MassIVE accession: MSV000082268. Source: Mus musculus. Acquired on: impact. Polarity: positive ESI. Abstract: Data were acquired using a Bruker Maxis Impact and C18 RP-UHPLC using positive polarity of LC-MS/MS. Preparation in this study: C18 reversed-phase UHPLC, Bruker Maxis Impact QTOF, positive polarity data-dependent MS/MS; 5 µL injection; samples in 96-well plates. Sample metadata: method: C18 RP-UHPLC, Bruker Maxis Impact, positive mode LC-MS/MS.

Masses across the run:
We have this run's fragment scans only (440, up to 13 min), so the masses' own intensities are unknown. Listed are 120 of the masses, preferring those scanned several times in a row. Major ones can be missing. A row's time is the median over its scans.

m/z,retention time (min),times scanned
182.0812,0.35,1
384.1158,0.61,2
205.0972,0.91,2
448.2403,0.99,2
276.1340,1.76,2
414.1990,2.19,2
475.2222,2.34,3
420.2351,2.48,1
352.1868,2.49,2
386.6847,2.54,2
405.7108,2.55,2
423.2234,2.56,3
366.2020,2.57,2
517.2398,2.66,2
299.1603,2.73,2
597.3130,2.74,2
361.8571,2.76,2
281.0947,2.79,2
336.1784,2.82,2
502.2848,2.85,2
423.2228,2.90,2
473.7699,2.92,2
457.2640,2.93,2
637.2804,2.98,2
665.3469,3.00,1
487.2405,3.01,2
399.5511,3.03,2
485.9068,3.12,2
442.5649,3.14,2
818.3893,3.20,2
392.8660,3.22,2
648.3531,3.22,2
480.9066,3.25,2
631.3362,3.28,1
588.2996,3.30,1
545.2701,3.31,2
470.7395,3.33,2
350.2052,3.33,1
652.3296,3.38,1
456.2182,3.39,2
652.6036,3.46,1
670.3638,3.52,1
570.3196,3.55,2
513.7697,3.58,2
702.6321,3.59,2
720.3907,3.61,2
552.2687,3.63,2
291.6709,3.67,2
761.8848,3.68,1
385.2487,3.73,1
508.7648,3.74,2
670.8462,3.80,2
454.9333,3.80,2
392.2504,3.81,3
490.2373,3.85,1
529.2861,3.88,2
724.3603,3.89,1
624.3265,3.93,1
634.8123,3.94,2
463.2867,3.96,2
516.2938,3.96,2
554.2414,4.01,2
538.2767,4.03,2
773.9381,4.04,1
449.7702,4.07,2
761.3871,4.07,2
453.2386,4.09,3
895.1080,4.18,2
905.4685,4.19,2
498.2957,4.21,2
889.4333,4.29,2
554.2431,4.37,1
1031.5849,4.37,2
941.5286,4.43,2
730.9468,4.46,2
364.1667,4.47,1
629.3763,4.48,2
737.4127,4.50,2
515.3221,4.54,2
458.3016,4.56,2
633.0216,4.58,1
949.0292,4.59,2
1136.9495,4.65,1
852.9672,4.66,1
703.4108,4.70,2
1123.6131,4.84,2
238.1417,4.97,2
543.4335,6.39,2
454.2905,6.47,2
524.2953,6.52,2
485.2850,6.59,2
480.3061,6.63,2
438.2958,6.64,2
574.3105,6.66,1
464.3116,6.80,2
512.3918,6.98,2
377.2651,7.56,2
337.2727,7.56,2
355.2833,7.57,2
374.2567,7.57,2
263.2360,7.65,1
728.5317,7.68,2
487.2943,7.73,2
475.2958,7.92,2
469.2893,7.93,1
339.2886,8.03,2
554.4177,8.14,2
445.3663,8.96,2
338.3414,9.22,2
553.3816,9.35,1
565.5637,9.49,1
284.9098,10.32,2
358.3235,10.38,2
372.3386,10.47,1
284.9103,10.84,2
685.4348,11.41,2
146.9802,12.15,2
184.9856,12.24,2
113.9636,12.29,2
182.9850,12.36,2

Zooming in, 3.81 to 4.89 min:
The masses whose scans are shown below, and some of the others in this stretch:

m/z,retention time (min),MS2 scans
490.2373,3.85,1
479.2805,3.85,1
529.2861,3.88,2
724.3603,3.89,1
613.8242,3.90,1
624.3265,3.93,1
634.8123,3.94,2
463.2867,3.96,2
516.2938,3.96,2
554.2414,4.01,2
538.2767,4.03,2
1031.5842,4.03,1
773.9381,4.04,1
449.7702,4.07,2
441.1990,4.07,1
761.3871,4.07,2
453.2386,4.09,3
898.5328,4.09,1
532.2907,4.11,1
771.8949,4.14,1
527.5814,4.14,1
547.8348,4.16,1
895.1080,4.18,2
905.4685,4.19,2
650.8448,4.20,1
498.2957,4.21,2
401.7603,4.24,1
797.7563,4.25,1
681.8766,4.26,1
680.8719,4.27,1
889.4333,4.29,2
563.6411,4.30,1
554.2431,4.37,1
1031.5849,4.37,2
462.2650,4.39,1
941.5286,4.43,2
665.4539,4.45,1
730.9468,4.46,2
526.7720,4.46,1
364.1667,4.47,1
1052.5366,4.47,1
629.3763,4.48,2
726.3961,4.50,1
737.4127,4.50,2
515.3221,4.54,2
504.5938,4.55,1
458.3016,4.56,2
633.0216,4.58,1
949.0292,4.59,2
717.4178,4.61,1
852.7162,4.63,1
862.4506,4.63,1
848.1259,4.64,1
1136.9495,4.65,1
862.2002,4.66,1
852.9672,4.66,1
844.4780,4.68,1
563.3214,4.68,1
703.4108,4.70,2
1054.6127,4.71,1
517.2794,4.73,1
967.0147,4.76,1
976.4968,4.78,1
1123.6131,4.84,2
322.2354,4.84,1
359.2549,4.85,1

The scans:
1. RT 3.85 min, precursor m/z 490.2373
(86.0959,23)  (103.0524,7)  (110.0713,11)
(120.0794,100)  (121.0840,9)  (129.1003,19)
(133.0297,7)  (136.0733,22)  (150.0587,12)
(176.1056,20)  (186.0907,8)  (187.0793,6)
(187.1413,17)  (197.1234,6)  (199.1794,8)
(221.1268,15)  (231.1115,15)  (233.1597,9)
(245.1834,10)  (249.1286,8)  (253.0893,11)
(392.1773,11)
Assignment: Fragments with one fitting formula: 86.0959 C5H12N+. No formula scored well. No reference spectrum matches.

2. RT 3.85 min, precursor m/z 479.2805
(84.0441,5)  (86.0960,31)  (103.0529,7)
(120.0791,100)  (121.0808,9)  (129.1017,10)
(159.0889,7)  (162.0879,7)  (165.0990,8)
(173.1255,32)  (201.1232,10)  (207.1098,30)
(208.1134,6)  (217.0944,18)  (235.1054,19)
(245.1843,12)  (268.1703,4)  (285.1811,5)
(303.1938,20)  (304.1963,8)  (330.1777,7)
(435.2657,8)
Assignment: Fragments with one fitting formula: 86.0960 C5H12N+, 84.0441 C4H6NO+. No formula scored well. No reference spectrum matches.

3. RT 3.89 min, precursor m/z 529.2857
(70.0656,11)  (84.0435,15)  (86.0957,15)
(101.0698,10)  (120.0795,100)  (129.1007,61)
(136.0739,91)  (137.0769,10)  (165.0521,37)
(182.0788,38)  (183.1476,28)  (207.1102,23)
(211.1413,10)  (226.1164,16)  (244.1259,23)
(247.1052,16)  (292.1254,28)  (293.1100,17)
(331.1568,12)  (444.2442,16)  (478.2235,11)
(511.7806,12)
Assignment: Ion formula probably C26H45N2O7S+. The call may need more than this one scan.

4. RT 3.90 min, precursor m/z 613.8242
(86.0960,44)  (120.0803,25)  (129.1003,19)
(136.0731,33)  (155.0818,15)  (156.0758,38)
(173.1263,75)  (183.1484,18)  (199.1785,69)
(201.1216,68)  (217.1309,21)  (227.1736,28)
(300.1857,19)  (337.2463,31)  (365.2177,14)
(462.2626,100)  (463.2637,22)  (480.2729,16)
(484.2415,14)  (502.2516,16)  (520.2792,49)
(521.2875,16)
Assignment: Fragments with one fitting formula: 120.0803 C8H10N+, 86.0960 C5H12N+. No formula scored well. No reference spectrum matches.

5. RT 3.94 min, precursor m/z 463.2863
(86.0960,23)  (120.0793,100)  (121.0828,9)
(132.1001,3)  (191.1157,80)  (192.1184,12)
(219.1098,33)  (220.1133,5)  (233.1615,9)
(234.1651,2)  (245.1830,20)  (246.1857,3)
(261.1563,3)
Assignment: Ion C24H39N4O5+, likely [M+H]+ of C24H38N4O5; structure open. Class: Polypeptides. This scan alone may not settle the call.
Chance of each structure for C24H38N4O5 [M+H]+:
  0.08 CC(C)CC(NC(=O)C(CC(C)C)NC(=O)C(Cc1ccccc1)NC(=O)C(C)N)C(=O)O (in silico)
  0.03 CCC(C)C(NC(=O)C(CC(C)C)NC(=O)C(Cc1ccccc1)NC(=O)C(C)N)C(=O)O (in silico)
  0.89 none of these

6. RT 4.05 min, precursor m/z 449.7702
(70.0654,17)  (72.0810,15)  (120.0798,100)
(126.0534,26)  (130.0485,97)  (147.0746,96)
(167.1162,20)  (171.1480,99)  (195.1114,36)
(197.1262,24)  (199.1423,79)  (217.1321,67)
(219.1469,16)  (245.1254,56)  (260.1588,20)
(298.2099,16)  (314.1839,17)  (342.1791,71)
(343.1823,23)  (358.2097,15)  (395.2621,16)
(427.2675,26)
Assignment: Fragments with one fitting formula: 147.0746 C5H11N2O3+, 72.0810 C4H10N+, 70.0654 C4H8N+. No formula scored well. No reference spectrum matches.

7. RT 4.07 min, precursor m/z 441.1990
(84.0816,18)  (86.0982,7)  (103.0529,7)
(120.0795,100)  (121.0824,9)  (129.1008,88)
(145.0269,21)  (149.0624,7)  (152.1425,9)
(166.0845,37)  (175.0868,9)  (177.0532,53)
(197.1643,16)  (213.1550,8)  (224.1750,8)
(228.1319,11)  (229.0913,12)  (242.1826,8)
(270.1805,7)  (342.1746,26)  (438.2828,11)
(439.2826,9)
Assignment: Assigned ions: 129.1008 C6H13N2O+, 120.0795 C8H10N+. Ion formula probably C24H29N2O6+.
Chance of each structure for C24H28N2O6 [M+H]+:
  0.40 O=C(CCCCC(=O)NC(Cc1ccccc1)C(=O)O)NC(Cc1ccccc1)C(=O)O
  0.60 none of these

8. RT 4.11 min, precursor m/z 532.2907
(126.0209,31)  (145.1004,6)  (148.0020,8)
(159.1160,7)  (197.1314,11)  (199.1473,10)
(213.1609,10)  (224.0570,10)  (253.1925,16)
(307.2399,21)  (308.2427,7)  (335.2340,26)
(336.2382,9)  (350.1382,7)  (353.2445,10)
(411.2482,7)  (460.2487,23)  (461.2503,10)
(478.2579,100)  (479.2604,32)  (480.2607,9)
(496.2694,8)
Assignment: Peaks explained: 478.2579 C26H40NO5S+, 126.0209 C2H8NO3S+. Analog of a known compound (CC(CCC(O)C(C)C(=O)NCCS(=O)(=O)O)C1CCC2C3C(O)CC4CC(O)CCC4(C)C3CC(O)C12C); mass difference -42.0470, -C3H6. That gives C26H45NO8S ([M+H]+). Treat the relationship as a lead only.

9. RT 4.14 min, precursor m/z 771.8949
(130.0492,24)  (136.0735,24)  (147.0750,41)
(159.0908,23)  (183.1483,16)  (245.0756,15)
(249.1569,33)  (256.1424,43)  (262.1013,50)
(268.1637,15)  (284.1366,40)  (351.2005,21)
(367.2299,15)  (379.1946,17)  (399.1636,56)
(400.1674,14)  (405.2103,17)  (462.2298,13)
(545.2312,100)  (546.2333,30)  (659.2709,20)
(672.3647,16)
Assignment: No formula scored well. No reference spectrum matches.

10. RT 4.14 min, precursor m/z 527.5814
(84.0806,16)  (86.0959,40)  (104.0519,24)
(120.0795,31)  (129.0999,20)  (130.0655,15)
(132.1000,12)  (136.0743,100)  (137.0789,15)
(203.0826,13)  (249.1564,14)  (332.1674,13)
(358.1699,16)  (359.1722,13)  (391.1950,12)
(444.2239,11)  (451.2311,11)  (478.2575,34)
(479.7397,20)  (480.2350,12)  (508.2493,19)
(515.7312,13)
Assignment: Fragments with one fitting formula: 86.0959 C5H12N+, 84.0806 C5H10N+. No formula scored well. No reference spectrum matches.

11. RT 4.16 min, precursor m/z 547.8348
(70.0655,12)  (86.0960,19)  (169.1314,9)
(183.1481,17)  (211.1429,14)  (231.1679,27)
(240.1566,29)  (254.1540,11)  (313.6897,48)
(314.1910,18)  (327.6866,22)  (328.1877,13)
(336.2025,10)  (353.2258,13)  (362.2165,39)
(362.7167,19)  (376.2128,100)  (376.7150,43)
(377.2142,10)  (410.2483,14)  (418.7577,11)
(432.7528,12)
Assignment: Fragments with one fitting formula: 86.0960 C5H12N+, 70.0655 C4H8N+. No formula scored well. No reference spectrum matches.

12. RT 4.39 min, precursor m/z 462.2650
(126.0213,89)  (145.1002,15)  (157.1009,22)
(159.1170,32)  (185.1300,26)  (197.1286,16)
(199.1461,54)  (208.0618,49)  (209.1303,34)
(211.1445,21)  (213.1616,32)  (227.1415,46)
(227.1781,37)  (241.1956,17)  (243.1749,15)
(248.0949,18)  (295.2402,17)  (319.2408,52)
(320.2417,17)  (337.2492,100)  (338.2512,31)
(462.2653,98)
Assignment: Assigned ions: 337.2492 C24H33O+, 227.1781 C17H23+, 227.1415 C16H19O+, 208.0618 C7H14NO4S+, 199.1461 C15H19+, 126.0213 C2H8NO3S+. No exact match. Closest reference: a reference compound, CC(CCC(=O)NCCS(=O)(=O)O)C1CCC2C3CCC4CCCCC4(C)C3CC(O)C12C ([M+H-H2O]+ 466.2986), shifted by -4.0313 (-H4). That gives C26H40NO4S+. The formula is firmer than the structure.

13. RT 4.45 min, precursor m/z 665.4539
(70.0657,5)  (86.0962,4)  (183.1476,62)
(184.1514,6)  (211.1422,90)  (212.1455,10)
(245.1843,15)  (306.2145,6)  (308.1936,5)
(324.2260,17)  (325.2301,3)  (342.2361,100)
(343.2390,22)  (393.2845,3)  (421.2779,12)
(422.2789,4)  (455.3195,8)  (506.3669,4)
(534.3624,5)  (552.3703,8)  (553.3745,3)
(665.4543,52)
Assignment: Ion C34H61N6O7+, likely [M+H]+ of C34H60N6O7; structure open.

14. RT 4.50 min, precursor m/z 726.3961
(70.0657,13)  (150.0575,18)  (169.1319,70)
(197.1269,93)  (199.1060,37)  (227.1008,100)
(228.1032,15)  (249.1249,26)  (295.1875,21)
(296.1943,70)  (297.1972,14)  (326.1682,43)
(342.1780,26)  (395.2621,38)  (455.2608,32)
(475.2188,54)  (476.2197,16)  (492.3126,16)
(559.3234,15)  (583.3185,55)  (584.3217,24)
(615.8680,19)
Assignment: Fragments with one fitting formula: 70.0657 C4H8N+. No formula scored well. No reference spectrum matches.

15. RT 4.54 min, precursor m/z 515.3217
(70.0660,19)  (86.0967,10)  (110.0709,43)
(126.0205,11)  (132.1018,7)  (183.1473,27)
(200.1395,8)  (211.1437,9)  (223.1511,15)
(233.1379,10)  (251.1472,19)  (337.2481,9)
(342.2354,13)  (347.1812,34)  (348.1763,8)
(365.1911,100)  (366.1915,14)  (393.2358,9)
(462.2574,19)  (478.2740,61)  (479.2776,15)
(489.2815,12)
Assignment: Fragments with one fitting formula: 86.0967 C5H12N+, 70.0660 C4H8N+. No formula scored well. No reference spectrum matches.

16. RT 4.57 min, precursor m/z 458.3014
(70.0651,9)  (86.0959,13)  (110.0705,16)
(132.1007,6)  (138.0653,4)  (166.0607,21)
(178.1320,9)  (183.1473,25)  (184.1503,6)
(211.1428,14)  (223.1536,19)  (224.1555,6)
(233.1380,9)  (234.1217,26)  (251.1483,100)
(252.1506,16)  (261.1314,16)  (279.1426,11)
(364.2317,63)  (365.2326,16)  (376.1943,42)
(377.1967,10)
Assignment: Fragments with one fitting formula: 86.0959 C5H12N+, 70.0651 C4H8N+. No formula scored well. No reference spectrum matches.

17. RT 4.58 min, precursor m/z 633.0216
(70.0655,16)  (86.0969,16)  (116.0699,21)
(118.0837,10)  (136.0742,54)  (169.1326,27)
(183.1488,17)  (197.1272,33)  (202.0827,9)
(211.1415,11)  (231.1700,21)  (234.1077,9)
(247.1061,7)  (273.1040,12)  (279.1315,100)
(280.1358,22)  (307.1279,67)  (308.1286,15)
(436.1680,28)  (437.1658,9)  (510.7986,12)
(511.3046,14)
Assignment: Fragments with one fitting formula: 116.0699 C5H10NO2+, 86.0969 C5H12N+, 70.0655 C4H8N+. No formula scored well. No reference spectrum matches.

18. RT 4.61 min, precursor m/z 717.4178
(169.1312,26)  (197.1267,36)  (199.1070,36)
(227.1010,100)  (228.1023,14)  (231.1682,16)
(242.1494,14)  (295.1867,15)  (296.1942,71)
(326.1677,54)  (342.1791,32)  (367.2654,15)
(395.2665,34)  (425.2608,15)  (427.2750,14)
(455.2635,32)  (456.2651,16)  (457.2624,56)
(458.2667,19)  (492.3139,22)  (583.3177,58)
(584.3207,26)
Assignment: No formula scored well. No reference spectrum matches.

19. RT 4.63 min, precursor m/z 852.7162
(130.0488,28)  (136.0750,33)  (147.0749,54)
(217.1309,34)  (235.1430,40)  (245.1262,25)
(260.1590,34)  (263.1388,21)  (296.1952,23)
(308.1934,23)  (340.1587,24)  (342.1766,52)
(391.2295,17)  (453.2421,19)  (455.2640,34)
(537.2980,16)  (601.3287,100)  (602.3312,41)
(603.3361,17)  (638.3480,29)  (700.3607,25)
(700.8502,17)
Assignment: No formula scored well. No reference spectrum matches.

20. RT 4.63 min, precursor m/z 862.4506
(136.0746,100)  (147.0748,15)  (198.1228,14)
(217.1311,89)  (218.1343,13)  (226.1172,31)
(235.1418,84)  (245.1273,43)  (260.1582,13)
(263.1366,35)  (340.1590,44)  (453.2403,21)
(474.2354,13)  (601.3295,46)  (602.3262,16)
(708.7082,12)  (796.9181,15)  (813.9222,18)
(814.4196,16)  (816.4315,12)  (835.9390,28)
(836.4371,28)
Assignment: No formula scored well. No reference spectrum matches.

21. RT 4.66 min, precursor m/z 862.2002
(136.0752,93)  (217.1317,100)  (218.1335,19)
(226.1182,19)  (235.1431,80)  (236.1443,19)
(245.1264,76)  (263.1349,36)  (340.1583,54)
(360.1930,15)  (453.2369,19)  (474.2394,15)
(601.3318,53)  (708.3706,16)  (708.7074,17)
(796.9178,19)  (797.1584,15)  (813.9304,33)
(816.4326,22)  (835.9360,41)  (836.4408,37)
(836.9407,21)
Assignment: No formula scored well. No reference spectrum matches.

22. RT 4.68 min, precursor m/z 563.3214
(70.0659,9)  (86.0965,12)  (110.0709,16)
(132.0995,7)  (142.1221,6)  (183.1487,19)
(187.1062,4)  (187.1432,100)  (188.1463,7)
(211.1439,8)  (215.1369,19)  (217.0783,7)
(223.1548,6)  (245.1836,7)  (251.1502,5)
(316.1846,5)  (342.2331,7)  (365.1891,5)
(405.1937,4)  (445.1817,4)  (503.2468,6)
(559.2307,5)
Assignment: Fragments with one fitting formula: 86.0965 C5H12N+, 70.0659 C4H8N+. No formula scored well. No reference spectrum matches.

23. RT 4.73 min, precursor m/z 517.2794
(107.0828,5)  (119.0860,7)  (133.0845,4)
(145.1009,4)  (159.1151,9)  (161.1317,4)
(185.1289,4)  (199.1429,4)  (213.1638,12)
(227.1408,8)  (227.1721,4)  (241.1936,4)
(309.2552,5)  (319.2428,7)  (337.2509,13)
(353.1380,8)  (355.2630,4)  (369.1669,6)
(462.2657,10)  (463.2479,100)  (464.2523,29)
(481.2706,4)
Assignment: Neutral losses: 3 H2O to 463.2479. Peaks explained: 463.2479 C26H39O5S+, 159.1151 C12H15+. Tentatively CC(CCC(=O)OCCS(=O)(=O)O)C1CCC2C3C(O)CC4CC(O)CCC4(C)C3CC(O)C12C (C26H44O8S, [M+H]+).
Chance of each structure for C26H44O8S [M+H]+:
  0.61 CC(CCC(=O)OCCS(=O)(=O)O)C1CCC2C3C(O)CC4CC(O)CCC4(C)C3CC(O)C12C
  0.39 none of these

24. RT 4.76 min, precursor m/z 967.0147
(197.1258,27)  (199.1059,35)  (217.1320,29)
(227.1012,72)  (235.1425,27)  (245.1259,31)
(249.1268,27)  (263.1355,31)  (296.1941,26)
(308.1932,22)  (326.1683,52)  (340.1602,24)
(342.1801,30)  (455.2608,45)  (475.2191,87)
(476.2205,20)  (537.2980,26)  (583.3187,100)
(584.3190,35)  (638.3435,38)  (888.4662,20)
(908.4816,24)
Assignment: No formula scored well. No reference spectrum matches.

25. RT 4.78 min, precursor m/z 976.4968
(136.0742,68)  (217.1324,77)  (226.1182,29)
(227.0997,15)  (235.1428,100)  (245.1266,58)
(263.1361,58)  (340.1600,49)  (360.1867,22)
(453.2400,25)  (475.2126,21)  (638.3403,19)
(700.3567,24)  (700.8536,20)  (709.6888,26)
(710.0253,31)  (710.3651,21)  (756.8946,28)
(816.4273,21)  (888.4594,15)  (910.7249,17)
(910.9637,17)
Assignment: No formula scored well. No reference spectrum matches.

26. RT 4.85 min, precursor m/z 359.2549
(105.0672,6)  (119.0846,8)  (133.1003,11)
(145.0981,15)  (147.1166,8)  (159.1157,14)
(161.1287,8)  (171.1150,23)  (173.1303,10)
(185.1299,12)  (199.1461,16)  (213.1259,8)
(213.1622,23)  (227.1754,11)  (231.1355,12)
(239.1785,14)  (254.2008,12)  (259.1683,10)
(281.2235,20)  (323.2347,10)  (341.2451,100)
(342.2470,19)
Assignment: Fragment formulas: 341.2451 C23H33O2+, 281.2235 C21H29+, 213.1622 C16H21+, 171.1150 C13H15+. [M+H-2H2O]+ of C23H38O5; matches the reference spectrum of CC(CC(=O)O)C1CCC2C3C(O)CC4CC(O)CCC4(C)C3CC(O)C12C.

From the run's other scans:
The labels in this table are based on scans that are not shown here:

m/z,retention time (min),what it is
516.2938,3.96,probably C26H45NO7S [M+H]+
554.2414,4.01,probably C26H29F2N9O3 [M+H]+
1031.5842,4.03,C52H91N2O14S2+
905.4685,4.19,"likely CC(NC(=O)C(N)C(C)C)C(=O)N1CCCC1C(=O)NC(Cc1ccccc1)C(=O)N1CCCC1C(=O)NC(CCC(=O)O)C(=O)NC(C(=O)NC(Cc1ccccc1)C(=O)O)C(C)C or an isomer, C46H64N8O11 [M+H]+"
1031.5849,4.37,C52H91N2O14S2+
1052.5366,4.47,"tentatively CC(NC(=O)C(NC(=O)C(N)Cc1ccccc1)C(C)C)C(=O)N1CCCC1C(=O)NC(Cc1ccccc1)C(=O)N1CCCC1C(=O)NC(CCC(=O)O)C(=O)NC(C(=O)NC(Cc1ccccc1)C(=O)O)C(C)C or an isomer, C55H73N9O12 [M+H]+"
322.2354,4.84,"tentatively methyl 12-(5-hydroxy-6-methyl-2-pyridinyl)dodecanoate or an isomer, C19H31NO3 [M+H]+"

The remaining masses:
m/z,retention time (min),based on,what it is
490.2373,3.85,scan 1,no label
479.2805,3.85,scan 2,no label
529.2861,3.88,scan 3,tentatively C26H45N2O7S+
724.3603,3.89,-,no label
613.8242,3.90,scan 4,no label
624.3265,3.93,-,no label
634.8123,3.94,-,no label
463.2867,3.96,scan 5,probably C24H38N4O5 [M+H]+
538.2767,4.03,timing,probably [M+Na]+ of the molecule that gives 516.2938 (C26H45NO7S)
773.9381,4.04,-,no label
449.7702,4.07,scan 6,no label
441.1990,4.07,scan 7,tentatively C24H29N2O6+
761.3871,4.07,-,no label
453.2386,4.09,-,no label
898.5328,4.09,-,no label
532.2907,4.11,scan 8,probably C26H45NO8S [M+H]+
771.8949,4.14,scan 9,no label
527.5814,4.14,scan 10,no label
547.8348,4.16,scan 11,no label
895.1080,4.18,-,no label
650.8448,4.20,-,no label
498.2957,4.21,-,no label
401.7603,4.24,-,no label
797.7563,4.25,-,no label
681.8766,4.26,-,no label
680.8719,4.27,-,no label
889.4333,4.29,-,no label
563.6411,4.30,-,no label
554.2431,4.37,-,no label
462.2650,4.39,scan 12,C26H40NO4S+
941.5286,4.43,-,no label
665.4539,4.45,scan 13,probably C34H60N6O7 [M+H]+
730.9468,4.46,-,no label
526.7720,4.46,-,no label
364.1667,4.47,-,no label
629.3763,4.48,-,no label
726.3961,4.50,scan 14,no label
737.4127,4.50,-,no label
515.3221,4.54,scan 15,no label
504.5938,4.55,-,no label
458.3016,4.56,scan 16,no label
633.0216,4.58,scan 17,no label
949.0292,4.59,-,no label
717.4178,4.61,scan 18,no label
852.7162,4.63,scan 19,no label
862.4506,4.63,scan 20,no label
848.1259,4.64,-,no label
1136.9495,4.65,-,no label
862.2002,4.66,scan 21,no label
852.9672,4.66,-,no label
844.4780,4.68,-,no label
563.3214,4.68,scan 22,no label
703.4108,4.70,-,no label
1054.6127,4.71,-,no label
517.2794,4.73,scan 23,"tentatively CC(CCC(=O)OCCS(=O)(=O)O)C1CCC2C3C(O)CC4CC(O)CCC4(C)C3CC(O)C12C, C26H44O8S [M+H]+"
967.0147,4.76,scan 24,no label
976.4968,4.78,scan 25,no label
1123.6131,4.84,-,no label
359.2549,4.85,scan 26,"putatively CC(CC(=O)O)C1CCC2C3C(O)CC4CC(O)CCC4(C)C3CC(O)C12C, C23H38O5 [M+H-2H2O]+"

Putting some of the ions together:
- At 3.96 min, 2 masses probably come from one molecule, C26H45NO7S: 516.2938 [M+H]+ and 538.2767 [M+Na]+.